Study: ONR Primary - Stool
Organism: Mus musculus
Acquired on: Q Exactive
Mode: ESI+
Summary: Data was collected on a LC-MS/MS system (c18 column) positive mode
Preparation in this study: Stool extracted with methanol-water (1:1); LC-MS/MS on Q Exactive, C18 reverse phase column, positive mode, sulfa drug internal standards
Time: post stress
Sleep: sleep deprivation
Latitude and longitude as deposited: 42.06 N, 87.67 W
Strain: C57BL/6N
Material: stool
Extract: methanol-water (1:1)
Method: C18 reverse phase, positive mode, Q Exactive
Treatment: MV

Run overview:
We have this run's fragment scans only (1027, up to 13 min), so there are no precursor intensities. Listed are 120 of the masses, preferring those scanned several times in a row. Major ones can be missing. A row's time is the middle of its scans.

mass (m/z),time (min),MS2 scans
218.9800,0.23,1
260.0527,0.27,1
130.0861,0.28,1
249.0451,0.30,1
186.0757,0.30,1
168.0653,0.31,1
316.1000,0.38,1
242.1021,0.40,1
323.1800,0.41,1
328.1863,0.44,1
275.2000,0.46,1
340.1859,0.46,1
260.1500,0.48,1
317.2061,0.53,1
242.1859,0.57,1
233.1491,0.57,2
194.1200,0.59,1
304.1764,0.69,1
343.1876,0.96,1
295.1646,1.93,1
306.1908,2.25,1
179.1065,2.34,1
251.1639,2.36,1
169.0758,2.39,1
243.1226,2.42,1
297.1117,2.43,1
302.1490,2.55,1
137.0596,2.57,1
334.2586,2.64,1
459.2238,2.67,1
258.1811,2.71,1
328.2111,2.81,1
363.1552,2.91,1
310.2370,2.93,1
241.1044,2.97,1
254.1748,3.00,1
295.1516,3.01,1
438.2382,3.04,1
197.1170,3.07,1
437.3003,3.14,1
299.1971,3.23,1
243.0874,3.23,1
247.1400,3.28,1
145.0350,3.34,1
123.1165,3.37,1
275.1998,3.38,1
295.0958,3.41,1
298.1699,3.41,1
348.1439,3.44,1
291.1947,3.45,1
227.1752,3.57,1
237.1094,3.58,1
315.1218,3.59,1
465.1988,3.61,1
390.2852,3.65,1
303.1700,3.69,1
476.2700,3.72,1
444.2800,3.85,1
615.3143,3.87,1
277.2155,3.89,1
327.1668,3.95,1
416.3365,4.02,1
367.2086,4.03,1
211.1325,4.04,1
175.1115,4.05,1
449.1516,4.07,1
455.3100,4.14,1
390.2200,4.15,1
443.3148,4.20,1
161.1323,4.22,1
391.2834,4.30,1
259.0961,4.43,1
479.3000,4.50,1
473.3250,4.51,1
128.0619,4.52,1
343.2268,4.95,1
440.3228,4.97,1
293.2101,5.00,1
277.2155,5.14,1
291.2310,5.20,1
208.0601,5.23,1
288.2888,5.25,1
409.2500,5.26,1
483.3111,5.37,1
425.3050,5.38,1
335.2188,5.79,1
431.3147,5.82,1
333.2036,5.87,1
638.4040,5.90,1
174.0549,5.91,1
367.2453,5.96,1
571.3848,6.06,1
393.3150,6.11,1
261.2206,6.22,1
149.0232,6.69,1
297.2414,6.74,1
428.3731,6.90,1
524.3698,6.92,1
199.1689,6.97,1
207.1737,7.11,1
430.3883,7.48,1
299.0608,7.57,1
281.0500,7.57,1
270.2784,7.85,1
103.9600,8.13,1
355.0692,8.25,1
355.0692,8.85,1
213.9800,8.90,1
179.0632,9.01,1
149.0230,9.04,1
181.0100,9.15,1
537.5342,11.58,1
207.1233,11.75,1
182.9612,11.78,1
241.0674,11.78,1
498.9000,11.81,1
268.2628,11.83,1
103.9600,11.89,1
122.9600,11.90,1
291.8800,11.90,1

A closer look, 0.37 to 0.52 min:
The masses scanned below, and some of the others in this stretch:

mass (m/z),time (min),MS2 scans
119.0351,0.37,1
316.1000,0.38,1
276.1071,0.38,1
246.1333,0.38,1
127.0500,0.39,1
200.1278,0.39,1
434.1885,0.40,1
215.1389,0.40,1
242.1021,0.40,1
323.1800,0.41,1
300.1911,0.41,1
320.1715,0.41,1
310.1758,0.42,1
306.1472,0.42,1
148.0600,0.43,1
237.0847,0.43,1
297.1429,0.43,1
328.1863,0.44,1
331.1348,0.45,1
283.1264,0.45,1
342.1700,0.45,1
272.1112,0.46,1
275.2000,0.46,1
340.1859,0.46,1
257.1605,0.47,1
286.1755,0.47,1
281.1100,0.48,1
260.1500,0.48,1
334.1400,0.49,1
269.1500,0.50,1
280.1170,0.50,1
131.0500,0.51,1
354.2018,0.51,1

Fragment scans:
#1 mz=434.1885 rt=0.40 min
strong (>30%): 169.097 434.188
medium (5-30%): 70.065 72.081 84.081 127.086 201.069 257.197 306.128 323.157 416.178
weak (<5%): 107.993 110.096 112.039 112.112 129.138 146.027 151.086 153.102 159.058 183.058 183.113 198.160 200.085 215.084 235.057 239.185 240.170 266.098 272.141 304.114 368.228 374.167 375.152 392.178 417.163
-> C17H32N5O4S2+; most likely C17H31N5O4S2 as [M+H]+. No structure assigned. Class: Carboxylic acids and derivatives.
Peak formulas, by exact mass:
  70.065: C4H8N+
  72.081: C4H10N+
  84.081: C5H10N+
  107.993: C2H6NS2+
  110.096: C7H12N+
  112.039: C5H6NO2+
  112.112: C7H14N+
  127.086: C6H11N2O+
  129.138: C7H17N2+
  151.086: C8H11N2O+
  159.058: C6H11N2OS+
  169.097: C8H13N2O2+
  183.113: C9H15N2O2+
  240.170: C12H22N3O2+ (C5H10N2O2S2 lost)
  257.197: C12H25N4O2+ (C5H7NO2S2 lost)
  266.098: C9H20N3O2S2+ (C8H12N2O2 lost)
  272.141: C12H22N3O2S+ (C5H10N2O2S lost)
  323.157: C12H27N4O2S2+ (C5H5NO2 lost)
  374.167: C15H28N5O2S2+ (C2H4O2 lost)
  375.152: C15H27N4O3S2+ (C2H5NO lost)
  392.178: C15H30N5O3S2+ (C2H2O lost)
  416.178: C17H30N5O3S2+ (H2O lost)
  417.163: C17H29N4O4S2+ (NH3 lost)
  434.188: precursor

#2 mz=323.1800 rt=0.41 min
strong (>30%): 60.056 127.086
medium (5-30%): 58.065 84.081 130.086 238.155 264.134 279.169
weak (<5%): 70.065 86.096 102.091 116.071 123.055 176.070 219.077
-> Ion formula probably C14H23N6O3+.
Peak formulas, by exact mass:
  58.065: C3H8N+
  84.081: C5H10N+
  127.086: C6H11N2O+ (C8H12N4O2 lost)
  130.086: C6H12NO2+ (C8H11N5O lost)
  238.155: C12H20N3O2+ (C2H3N3O lost)
  264.134: C13H18N3O3+ (CH5N3 lost)

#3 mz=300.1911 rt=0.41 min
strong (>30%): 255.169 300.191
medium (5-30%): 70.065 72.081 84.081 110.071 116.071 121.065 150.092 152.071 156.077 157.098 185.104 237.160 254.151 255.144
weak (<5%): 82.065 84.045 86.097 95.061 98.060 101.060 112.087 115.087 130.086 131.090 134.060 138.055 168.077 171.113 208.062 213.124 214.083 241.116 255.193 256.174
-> Ion formula probably C14H26N3O4+. A better scan would help confirm this.
Peak formulas, by exact mass:
  70.065: C4H8N+
  72.081: C4H10N+
  82.065: C5H8N+
  84.045: C4H6NO+
  84.081: C5H10N+
  86.097: C5H12N+
  95.061: C5H7N2+
  98.060: C5H8NO+
  101.060: C5H9O2+ (C9H17N3O2 lost)
  110.071: C5H8N3+ (C9H18O4 lost)
  112.087: C5H10N3+ (C9H16O4 lost)
  116.071: C5H10NO2+ (C9H16N2O2 lost)
  121.065: C8H9O+ (C6H17N3O3 lost)
  130.086: C6H12NO2+ (C8H14N2O2 lost)
  134.060: C8H8NO+
  138.055: C7H8NO2+ (C7H18N2O2 lost)
  150.092: C9H12NO+ (C5H14N2O3 lost)
  152.071: C8H10NO2+ (C6H16N2O2 lost)
  156.077: C6H10N3O2+ (C8H16O2 lost)
  157.098: C7H13N2O2+ (C7H13NO2 lost)
  168.077: C7H10N3O2+ (C7H16O2 lost)
  171.113: C8H15N2O2+ (C6H11NO2 lost)
  213.124: C10H17N2O3+ (C4H9NO lost)
  237.160: C13H21N2O2+ (CH5NO2 lost)
  255.169: C13H23N2O3+ (CH3NO lost)
  300.191: precursor

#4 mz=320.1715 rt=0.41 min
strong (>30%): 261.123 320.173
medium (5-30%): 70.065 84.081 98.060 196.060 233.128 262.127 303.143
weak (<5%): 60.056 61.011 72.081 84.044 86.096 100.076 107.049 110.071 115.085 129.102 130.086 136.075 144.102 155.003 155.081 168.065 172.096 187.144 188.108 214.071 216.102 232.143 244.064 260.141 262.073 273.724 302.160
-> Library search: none. No confident formula. Small ions: 98.060 C5H8NO+, 84.081 C5H10N+, 84.044 C4H6NO+, 70.065 C4H8N+. Possible markers: 84.081 (lysine or pipecolate immonium).

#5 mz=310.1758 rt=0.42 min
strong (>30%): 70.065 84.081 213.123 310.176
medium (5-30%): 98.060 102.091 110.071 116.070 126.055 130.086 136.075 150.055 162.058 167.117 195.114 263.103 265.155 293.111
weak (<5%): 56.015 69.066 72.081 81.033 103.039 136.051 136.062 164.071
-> Likely Pro-Pro-Pro, O=C(O)C1CCCN1C(=O)C1CCCN1C(=O)C1CCCN1 or a close isomer (C15H23N3O4, [M+H]+). Class: Polypeptides.
Peak formulas, by exact mass:
  70.065: C4H8N+
  81.033: C5H5O+
  84.081: C5H10N+
  98.060: C5H8NO+
  102.091: C5H12NO+
  110.071: C5H8N3+
  116.070: C5H10NO2+ (C10H14N2O2 lost)
  126.055: C6H8NO2+ (C9H16N2O2 lost)
  130.086: C6H12NO2+ (C9H12N2O2 lost)
  136.075: C8H10NO+ (C7H14N2O3 lost)
  150.055: C8H8NO2+ (C7H16N2O2 lost)
  167.117: C9H15N2O+ (C6H9NO3 lost)
  213.123: C10H17N2O3+ (C5H7NO lost)
  265.155: C14H21N2O3+ (CH3NO lost)
  310.176: precursor

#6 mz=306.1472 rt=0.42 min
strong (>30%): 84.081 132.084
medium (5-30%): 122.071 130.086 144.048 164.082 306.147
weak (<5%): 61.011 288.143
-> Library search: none. Ranked ion formulas (unconfirmed): C12H24N3O4S+, score 0.45. Small ions: 130.086 C6H12NO2+, 122.071 C6H8N3+, 84.081 C5H10N+. Possible markers: 84.081 (lysine or pipecolate immonium).

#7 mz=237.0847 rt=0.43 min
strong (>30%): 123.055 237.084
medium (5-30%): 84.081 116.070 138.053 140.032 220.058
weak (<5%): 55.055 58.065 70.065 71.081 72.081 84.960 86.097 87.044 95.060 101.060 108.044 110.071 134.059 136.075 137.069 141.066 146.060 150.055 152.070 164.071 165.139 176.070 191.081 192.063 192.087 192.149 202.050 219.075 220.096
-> Ion formula probably C9H14N2NaO4+.
Peak formulas, by exact mass:
  58.065: C3H8N+ (C6H6NNaO4 lost)
  70.065: C4H8N+ (C5H6NNaO4 lost)
  72.081: C4H10N+ (C5H4NNaO4 lost)
  84.081: C5H10N+ (C4H4NNaO4 lost)
  87.044: C4H7O2+ (C5H7N2NaO2 lost)
  95.060: C5H7N2+ (C4H7NaO4 lost)
  101.060: C5H9O2+ (C4H5N2NaO2 lost)
  108.044: C6H6NO+ (C3H8NNaO3 lost)
  116.070: C5H10NO2+ (C4H4NNaO2 lost)
  123.055: C6H7N2O+ (C3H7NaO3 lost)
  134.059: C8H8NO+
  136.075: C8H10NO+ (CH4NNaO3 lost)
  137.069: C5H10N2NaO+ (C4H4O3 lost)
  138.053: C5H9NNaO2+ (C4H5NO2 lost)
  140.032: C4H7NNaO3+ (C5H7NO lost)
  141.066: C6H9N2O2+ (C3H5NaO2 lost)
  146.060: C9H8NO+
  150.055: C8H8NO2+
  152.070: C8H10NO2+ (CH4NNaO2 lost)
  192.063: C8H11NNaO3+ (CH3NO lost)
  220.058: C9H11NNaO4+ (NH3 lost)
  237.084: precursor

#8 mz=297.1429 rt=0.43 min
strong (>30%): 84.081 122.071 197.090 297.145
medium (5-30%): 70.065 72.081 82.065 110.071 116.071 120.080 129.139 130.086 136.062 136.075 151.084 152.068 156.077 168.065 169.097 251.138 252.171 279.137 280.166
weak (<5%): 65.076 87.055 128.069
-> Ion formula probably C14H21N2O5+. A better scan would help confirm this.

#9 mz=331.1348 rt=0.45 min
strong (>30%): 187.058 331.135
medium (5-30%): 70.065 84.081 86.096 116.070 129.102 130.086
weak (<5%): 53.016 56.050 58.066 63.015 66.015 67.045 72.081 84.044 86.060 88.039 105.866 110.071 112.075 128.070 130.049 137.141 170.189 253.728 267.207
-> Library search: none. No confident formula. Small ions: 130.086 C6H12NO2+, 130.049 C5H8NO3+, 129.102 C6H13N2O+, 116.070 C5H10NO2+, 110.071 C5H8N3+, 88.039 C3H6NO2+, 86.096 C5H12N+, 86.060 C4H8NO+, 84.081 C5H10N+, 84.044 C4H6NO+, 72.081 C4H10N+, 70.065 C4H8N+, 58.066 C3H8N+, 56.050 C3H6N+. Possible markers: 86.096 (leucine or isoleucine immonium), 84.081 (lysine or pipecolate immonium), 70.065 (proline immonium).

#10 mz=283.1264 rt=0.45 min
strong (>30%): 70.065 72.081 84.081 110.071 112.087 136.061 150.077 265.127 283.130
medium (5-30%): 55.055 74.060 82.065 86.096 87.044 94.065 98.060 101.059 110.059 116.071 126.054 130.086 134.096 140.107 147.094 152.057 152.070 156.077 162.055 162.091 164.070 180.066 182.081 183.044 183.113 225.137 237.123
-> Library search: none. No confident formula. Small ions: 150.077 C6H8N5+, 140.107 C8H14NO+, 136.061 C5H6N5+, 130.086 C6H12NO2+, 116.071 C5H10NO2+, 112.087 C5H10N3+, 110.071 C5H8N3+, 101.059 C5H9O2+, 98.060 C5H8NO+, 94.065 C6H8N+, 87.044 C4H7O2+, 86.096 C5H12N+, 84.081 C5H10N+, 82.065 C5H8N+, 74.060 C3H8NO+, 72.081 C4H10N+, 70.065 C4H8N+, 55.055 C4H7+. Possible markers: 136.061 (protonated adenine), 110.071 (histidine immonium), 86.096 (leucine or isoleucine immonium).

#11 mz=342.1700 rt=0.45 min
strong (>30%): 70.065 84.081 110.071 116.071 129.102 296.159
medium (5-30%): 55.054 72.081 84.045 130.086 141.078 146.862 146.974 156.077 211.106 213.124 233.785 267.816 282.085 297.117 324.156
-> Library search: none. No confident formula. Small ions: 156.077 C6H10N3O2+, 130.086 C6H12NO2+, 129.102 C6H13N2O+, 116.071 C5H10NO2+, 110.071 C5H8N3+, 84.081 C5H10N+, 84.045 C4H6NO+, 72.081 C4H10N+, 70.065 C4H8N+, 55.054 C4H7+. Possible markers: 110.071 (histidine immonium), 84.081 (lysine or pipecolate immonium), 70.065 (proline immonium).

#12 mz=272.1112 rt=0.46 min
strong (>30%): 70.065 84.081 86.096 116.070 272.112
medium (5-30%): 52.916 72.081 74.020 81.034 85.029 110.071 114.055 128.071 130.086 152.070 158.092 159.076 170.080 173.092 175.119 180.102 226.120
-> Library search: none. Ranked ion formulas (unconfirmed): C12H18NO6+, score 0.14. Small ions: 130.086 C6H12NO2+, 128.071 C6H10NO2+, 116.070 C5H10NO2+, 114.055 C5H8NO2+, 110.071 C5H8N3+, 86.096 C5H12N+, 85.029 C4H5O2+, 84.081 C5H10N+, 81.034 C5H5O+, 72.081 C4H10N+, 70.065 C4H8N+. Possible markers: 86.096 (leucine or isoleucine immonium), 84.081 (lysine or pipecolate immonium), 70.065 (proline immonium).

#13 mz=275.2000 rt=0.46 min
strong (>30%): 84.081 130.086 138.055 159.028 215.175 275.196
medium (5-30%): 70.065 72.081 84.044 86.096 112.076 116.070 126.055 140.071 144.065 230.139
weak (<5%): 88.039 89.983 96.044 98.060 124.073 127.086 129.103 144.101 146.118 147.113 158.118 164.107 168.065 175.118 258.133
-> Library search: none. No confident formula. Small ions: 86.096 C5H12N+, 84.081 C5H10N+, 72.081 C4H10N+, 70.065 C4H8N+. Possible markers: 86.096 (leucine or isoleucine immonium), 84.081 (lysine or pipecolate immonium).

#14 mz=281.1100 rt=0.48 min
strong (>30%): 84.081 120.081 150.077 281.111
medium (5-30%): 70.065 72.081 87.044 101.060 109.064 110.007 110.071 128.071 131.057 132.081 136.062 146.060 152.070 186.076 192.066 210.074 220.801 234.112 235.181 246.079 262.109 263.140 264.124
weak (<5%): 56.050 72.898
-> Ion formula probably C11H18N2NaO5+. Another ion of the same compound would help confirm this.
Peak formulas, by exact mass:
  56.050: C3H6N+
  70.065: C4H8N+
  72.081: C4H10N+
  84.081: C5H10N+ (C6H8NNaO5 lost)
  87.044: C4H7O2+ (C7H11N2NaO3 lost)
  101.060: C5H9O2+ (C6H9N2NaO3 lost)
  120.081: C8H10N+ (C3H8NNaO5 lost)
  128.071: C6H10NO2+ (C5H8NNaO3 lost)
  131.057: C6H8N2Na+ (C5H10O5 lost)
  132.081: C9H10N+
  146.060: C9H8NO+
  152.070: C8H10NO2+ (C3H8NNaO3 lost)
  186.076: C8H12NO4+ (C3H6NNaO lost)
  192.066: C10H10NO3+
  210.074: C8H13NNaO4+ (C3H5NO lost)
  281.111: precursor

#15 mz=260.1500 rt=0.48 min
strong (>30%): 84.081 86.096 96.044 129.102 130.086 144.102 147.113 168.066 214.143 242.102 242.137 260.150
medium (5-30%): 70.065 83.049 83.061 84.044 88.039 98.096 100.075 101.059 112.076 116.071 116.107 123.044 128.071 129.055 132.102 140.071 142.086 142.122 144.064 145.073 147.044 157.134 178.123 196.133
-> Ion formula probably C12H22NO5+.
Peak formulas, by exact mass:
  70.065: C4H8N+ (C8H14O5 lost)
  83.049: C5H7O+ (C7H15NO4 lost)
  84.044: C4H6NO+ (C8H16O4 lost)
  84.081: C5H10N+ (C7H12O5 lost)
  86.096: C5H12N+ (C7H10O5 lost)
  88.039: C3H6NO2+ (C9H16O3 lost)
  96.044: C5H6NO+ (C7H16O4 lost)
  98.096: C6H12N+ (C6H10O5 lost)
  100.075: C5H10NO+ (C7H12O4 lost)
  101.059: C5H9O2+ (C7H13NO3 lost)
  112.076: C6H10NO+ (C6H12O4 lost)
  116.071: C5H10NO2+ (C7H12O3 lost)
  116.107: C6H14NO+ (C6H8O4 lost)
  123.044: C7H7O2+
  128.071: C6H10NO2+ (C6H12O3 lost)
  129.055: C6H9O3+ (C6H13NO2 lost)
  130.086: C6H12NO2+ (C6H10O3 lost)
  132.102: C6H14NO2+ (C6H8O3 lost)
  140.071: C7H10NO2+ (C5H12O3 lost)
  142.086: C7H12NO2+ (C5H10O3 lost)
  142.122: C8H16NO+ (C4H6O4 lost)
  144.102: C7H14NO2+ (C5H8O3 lost)
  147.044: C9H7O2+
  178.123: C11H16NO+
  196.133: C11H18NO2+ (CH2O2 + H2O lost)
  214.143: C11H20NO3+ (CH2O2 lost)
  260.150: precursor

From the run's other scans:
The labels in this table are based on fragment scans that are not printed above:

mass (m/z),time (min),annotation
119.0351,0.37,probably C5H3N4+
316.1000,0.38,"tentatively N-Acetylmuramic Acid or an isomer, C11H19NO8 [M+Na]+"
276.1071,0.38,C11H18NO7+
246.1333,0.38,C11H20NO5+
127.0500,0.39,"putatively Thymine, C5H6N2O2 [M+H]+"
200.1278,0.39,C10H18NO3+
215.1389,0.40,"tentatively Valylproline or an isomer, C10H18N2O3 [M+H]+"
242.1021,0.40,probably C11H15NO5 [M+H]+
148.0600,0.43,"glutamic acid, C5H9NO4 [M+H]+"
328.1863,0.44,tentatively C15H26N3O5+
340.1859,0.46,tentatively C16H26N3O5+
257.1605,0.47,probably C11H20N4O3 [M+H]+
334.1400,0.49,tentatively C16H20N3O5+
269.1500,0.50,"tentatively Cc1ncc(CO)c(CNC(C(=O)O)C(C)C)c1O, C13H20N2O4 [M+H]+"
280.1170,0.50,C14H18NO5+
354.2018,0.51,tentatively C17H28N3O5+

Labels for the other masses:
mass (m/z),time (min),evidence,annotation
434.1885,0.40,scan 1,probably C17H31N5O4S2 [M+H]+
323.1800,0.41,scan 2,tentatively C14H23N6O3+
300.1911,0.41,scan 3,tentatively C14H26N3O4+
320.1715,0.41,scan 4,not assigned
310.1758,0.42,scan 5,"likely Pro-Pro-Pro or an isomer, C15H23N3O4 [M+H]+"
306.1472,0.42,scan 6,not assigned
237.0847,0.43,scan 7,tentatively C9H14N2NaO4+
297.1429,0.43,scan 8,tentatively C14H21N2O5+
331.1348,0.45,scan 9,not assigned
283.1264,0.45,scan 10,not assigned
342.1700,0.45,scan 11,not assigned
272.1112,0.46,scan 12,not assigned
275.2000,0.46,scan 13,not assigned
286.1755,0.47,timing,probably [M+NH4]+ of the molecule that gives 269.1500 (tentatively Cc1ncc(CO)c(CNC(C(=O)O)C(C)C)c1O)
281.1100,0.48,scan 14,tentatively C11H18N2NaO5+
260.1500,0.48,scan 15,tentatively C12H22NO5+
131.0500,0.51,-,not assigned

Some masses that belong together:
- At 0.50 min, 2 masses probably come from one molecule, tentatively Cc1ncc(CO)c(CNC(C(=O)O)C(C)C)c1O (C13H20N2O4): 269.1500 [M+H]+ and 286.1755 [M+NH4]+.